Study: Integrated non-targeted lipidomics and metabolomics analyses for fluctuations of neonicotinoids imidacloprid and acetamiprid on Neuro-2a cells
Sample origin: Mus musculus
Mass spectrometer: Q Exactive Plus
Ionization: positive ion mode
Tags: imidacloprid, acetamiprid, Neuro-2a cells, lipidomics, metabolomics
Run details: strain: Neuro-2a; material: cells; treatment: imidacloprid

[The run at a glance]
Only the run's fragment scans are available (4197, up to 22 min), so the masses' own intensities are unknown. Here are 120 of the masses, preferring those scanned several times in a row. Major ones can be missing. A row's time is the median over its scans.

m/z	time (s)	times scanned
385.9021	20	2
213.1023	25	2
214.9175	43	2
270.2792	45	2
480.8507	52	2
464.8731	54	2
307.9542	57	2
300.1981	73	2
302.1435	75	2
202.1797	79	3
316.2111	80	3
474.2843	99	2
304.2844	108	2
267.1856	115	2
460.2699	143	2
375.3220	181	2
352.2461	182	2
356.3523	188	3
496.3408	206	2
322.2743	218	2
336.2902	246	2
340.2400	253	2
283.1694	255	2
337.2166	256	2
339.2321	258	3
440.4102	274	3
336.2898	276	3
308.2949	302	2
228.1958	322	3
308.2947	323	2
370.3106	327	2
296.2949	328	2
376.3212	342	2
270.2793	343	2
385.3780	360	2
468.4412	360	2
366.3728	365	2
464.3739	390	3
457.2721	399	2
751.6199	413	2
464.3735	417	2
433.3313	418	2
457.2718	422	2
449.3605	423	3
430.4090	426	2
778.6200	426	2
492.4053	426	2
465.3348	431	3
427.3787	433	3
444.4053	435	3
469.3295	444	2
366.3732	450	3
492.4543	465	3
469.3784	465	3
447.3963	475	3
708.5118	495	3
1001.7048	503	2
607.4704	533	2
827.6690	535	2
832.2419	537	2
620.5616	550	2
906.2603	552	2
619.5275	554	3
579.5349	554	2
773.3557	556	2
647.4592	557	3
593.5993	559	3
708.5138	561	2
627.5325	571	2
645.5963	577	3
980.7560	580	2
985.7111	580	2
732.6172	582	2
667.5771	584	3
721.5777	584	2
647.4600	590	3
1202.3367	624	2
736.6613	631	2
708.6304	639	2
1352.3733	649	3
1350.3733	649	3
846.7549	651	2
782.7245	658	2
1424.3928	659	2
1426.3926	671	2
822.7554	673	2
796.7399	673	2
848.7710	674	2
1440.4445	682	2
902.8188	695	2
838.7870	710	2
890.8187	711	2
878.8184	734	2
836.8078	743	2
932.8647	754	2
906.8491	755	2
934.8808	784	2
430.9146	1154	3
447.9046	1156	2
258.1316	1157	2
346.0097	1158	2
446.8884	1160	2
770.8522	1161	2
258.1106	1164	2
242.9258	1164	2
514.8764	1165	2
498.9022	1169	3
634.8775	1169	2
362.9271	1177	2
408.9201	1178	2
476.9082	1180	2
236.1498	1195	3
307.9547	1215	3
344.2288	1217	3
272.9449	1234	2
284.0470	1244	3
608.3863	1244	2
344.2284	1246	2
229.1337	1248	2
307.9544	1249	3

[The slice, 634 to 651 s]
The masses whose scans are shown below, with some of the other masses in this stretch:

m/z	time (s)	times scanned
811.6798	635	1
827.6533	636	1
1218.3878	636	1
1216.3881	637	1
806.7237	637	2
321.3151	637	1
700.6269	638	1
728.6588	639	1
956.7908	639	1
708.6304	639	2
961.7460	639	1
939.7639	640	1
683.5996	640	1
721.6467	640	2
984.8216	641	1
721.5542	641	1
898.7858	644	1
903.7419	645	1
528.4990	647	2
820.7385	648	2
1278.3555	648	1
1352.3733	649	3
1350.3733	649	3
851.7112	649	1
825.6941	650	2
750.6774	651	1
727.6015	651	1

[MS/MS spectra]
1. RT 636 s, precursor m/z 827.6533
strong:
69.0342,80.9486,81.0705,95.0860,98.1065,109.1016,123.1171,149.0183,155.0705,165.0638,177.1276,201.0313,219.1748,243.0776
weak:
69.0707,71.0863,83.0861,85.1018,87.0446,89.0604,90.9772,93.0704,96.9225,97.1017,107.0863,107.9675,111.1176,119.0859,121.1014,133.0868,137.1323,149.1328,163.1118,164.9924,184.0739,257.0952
Ion formula probably C50H92KO6+.
Assigned peaks:
- 69.0342 = C4H5O+
- 69.0707 = C5H9+
- 71.0863 = C5H11+
- 81.0705 = C6H9+
- 83.0861 = C6H11+
- 85.1018 = C6H13+
- 87.0446 = C4H7O2+
- 93.0704 = C7H9+
- 95.0860 = C7H11+
- 97.1017 = C7H13+
- 107.0863 = C8H11+
- 109.1016 = C8H13+
- 111.1176 = C8H15+
- 119.0859 = C9H11+
- 121.1014 = C9H13+
- 137.1323 = C10H17+
- 149.1328 = C11H17+
- 155.0705 = C8H11O3+
- 163.1118 = C11H15O+
- 177.1276 = C12H17O+
- 201.0313 = C10H10KO2+
- 219.1748 = C15H23O+
- 257.0952 = C14H18KO2+

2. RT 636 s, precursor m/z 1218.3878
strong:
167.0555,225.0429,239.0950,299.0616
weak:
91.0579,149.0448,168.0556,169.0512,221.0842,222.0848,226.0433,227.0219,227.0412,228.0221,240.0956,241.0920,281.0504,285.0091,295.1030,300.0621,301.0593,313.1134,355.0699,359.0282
Reads as siloxane background ion.

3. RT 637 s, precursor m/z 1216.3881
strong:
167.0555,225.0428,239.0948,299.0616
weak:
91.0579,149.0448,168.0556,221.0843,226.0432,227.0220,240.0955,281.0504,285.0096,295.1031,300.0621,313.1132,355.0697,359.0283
Reads as siloxane background ion.

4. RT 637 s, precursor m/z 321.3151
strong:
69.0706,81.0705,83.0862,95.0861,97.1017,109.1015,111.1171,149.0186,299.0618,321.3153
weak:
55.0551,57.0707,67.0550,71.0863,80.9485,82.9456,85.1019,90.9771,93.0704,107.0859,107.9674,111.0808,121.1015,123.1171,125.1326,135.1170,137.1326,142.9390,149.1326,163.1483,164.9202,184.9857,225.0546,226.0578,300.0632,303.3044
Ion formula C22H41O+; adduct and structure open.
Assigned peaks:
- 55.0551 = C4H7+
- 57.0707 = C4H9+
- 67.0550 = C5H7+
- 69.0706 = C5H9+
- 71.0863 = C5H11+
- 81.0705 = C6H9+
- 83.0862 = C6H11+
- 85.1019 = C6H13+
- 93.0704 = C7H9+
- 95.0861 = C7H11+
- 97.1017 = C7H13+
- 107.0859 = C8H11+
- 109.1015 = C8H13+
- 111.0808 = C7H11O+
- 111.1171 = C8H15+
- 121.1015 = C9H13+
- 125.1326 = C9H17+
- 135.1170 = C10H15+
- 137.1326 = C10H17+
- 149.1326 = C11H17+
- 163.1483 = C12H19+
- 321.3153 = precursor

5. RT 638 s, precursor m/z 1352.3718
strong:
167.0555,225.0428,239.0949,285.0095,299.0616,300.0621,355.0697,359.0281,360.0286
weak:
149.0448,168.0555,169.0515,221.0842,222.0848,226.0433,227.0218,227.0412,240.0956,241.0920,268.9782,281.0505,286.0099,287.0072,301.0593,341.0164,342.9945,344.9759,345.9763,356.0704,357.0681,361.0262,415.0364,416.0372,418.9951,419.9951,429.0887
Reads as siloxane background ion.

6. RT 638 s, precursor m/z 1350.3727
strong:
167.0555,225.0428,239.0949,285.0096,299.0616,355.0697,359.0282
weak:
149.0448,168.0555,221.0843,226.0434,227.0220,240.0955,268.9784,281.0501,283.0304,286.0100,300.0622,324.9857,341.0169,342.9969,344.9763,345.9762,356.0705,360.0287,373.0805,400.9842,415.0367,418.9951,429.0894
Reads as siloxane background ion.

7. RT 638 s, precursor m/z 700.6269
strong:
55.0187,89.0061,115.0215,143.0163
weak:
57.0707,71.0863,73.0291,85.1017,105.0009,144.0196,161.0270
Small ions: 73.0291 C3H5O2+, 55.0187 C3H3O+. Tentative formulas, best first: C42H86NO4S+ 0.08. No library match.

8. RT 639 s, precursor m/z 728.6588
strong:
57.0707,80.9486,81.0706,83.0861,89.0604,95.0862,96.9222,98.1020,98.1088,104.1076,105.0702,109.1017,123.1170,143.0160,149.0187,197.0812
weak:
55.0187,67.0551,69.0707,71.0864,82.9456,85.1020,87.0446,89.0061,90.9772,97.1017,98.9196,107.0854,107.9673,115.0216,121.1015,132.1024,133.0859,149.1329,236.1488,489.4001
Small ions: 149.1329 C11H17+, 132.1024 C6H14NO2+, 121.1015 C9H13+, 109.1017 C8H13+, 107.0854 C8H11+, 105.0702 C8H9+, 104.1076 C5H14NO+, 97.1017 C7H13+, 95.0862 C7H11+, 89.0604 C4H9O2+, 87.0446 C4H7O2+, 85.1020 C6H13+, 83.0861 C6H11+, 81.0706 C6H9+, 71.0864 C5H11+, 69.0707 C5H9+, 67.0551 C5H7+, 57.0707 C4H9+, 55.0187 C3H3O+. Commonly read as 104.1076 (choline), 89.0604 (polyethylene glycol unit), though other structures fit. Formula: undetermined. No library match.

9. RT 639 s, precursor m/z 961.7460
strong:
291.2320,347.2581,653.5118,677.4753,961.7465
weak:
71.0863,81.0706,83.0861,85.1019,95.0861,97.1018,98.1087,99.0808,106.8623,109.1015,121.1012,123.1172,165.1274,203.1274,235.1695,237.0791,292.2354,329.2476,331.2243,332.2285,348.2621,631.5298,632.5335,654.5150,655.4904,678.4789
Small ions: 95.0861 C7H11+, 71.0863 C5H11+. Formula: undetermined. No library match.

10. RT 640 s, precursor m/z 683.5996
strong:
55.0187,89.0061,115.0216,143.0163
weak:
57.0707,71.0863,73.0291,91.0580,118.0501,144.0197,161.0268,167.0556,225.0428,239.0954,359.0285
Small ions: 118.0501 C4H8NO3+, 73.0291 C3H5O2+, 55.0187 C3H3O+. Formula: undetermined. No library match.

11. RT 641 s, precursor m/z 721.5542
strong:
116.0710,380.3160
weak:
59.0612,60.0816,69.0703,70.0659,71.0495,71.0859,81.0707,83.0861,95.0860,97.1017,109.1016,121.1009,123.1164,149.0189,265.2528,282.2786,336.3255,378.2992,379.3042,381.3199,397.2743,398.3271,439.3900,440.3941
Small ions: 116.0710 C5H10NO2+, 95.0860 C7H11+, 70.0659 C4H8N+, 60.0816 C3H10N+, 59.0612 C2H7N2+. Formula: undetermined. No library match.

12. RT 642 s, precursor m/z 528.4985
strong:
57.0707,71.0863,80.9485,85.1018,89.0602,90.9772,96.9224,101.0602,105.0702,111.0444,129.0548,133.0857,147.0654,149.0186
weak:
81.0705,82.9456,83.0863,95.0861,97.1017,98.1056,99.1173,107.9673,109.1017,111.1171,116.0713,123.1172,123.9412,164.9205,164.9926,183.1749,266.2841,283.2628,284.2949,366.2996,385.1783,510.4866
Ion formula probably C32H66NO4+. Another ion of the same compound would help confirm this.
Assigned peaks:
- 57.0707 = C4H9+
- 71.0863 = C5H11+
- 81.0705 = C6H9+
- 83.0863 = C6H11+
- 85.1018 = C6H13+
- 95.0861 = C7H11+
- 97.1017 = C7H13+
- 99.1173 = C7H15+
- 101.0602 = C5H9O2+
- 105.0702 = C8H9+
- 109.1017 = C8H13+
- 111.0444 = C6H7O2+
- 111.1171 = C8H15+
- 129.0548 = C6H9O3+
- 147.0654 = C6H11O4+
- 183.1749 = C12H23O+
- 284.2949 = C18H38NO+

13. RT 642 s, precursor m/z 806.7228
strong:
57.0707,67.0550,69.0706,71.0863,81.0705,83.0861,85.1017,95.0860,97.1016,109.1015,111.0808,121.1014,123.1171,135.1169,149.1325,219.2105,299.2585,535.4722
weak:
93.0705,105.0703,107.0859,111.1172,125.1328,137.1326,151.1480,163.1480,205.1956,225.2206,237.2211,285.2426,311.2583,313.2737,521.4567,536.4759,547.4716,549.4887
[M+NH4]+ of TG 47:2, C50H92O6 (rule-based lipid annotation).
Assigned peaks:
- 57.0707 = C4H9+
- 67.0550 = C5H7+
- 69.0706 = C5H9+
- 71.0863 = C5H11+
- 81.0705 = C6H9+
- 83.0861 = C6H11+
- 85.1017 = C6H13+
- 93.0705 = C7H9+
- 95.0860 = C7H11+
- 97.1016 = C7H13+
- 105.0703 = C8H9+
- 107.0859 = C8H11+
- 109.1015 = C8H13+
- 111.0808 = C7H11O+
- 111.1172 = C8H15+
- 121.1014 = C9H13+
- 125.1328 = C9H17+
- 135.1169 = C10H15+
- 137.1326 = C10H17+
- 149.1325 = C11H17+
- 151.1480 = C11H19+
- 163.1480 = C12H19+
- 205.1956 = C15H25+
- 285.2426 = C17H33O3+
- 299.2585 = C18H35O3+
- 311.2583 = C19H35O3+
- 313.2737 = C19H37O3+
- 521.4567 = C33H61O4+
- 535.4722 = C34H63O4+
- 549.4887 = C35H65O4+

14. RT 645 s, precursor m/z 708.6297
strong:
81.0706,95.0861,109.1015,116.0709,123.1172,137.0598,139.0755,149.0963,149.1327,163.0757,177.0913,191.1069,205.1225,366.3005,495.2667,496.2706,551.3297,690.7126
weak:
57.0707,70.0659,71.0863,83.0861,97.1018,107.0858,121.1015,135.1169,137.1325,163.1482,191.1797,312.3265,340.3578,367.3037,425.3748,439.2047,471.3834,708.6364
Small ions: 163.1482 C12H19+, 149.1327 C11H17+, 137.1325 C10H17+, 135.1169 C10H15+, 121.1015 C9H13+, 116.0709 C5H10NO2+, 109.1015 C8H13+, 107.0858 C8H11+, 97.1018 C7H13+, 95.0861 C7H11+, 83.0861 C6H11+, 81.0706 C6H9+, 71.0863 C5H11+, 70.0659 C4H8N+, 57.0707 C4H9+. Commonly read as 70.0659 (proline immonium), though other structures fit. Formula: undetermined. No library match.

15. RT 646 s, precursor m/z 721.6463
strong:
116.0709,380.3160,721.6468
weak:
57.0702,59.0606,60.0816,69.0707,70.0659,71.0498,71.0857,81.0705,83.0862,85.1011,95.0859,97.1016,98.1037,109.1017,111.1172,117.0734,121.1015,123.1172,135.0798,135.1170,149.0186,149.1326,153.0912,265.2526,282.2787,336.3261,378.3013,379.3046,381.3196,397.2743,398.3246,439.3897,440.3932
Small ions: 116.0709 C5H10NO2+, 95.0859 C7H11+, 70.0659 C4H8N+, 60.0816 C3H10N+, 59.0606 C2H7N2+. Tentative formulas, best first: C44H85N2O5+ 0.23. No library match.

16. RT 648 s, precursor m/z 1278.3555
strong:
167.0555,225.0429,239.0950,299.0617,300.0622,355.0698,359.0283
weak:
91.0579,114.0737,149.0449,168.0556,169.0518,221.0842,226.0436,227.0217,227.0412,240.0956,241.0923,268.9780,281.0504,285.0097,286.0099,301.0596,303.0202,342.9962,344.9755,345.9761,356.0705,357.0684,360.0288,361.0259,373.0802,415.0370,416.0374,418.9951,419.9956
Reads as siloxane background ion.

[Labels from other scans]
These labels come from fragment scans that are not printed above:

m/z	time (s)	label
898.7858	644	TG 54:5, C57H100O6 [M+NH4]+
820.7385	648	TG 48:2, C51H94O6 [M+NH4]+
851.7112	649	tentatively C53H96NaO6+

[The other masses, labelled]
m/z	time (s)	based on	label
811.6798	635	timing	probably [M+Na]+ of the molecule that gives 806.7237 (TG 47:2)
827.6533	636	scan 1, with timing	probably [M+K]+ of the molecule that gives 806.7237 (TG 47:2)
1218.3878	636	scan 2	probably a siloxane background ion
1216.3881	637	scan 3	probably a siloxane background ion
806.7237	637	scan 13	TG 47:2, C50H92O6 [M+NH4]+
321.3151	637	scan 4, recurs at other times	C22H41O+ (perhaps background, or a peak's tail)
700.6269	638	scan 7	no label
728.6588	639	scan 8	no label
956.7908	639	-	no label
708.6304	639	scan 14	no label
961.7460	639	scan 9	no label
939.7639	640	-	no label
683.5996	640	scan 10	no label
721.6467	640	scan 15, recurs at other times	no label (perhaps background, or a peak's tail)
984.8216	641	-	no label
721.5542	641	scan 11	no label
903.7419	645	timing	probably [M+Na]+ of the molecule that gives 898.7858 (TG 54:5)
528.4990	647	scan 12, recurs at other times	tentatively C32H66NO4+ (perhaps background, or a peak's tail)
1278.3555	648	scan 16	probably a siloxane background ion
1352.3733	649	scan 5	probably a siloxane background ion
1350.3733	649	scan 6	probably a siloxane background ion
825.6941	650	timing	probably [M+Na]+ of the molecule that gives 820.7385 (TG 48:2)
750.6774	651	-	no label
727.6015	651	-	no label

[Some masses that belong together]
- At 637 s, 3 masses probably come from one molecule, TG 47:2 (C50H92O6): 806.7237 [M+NH4]+, 811.6798 [M+Na]+ and 827.6533 [M+K]+.
- At 644 s, 2 masses probably come from one molecule, TG 54:5 (C57H100O6): 898.7858 [M+NH4]+ and 903.7419 [M+Na]+.
- At 648 s, 2 masses probably come from one molecule, TG 48:2 (C51H94O6): 820.7385 [M+NH4]+ and 825.6941 [M+Na]+.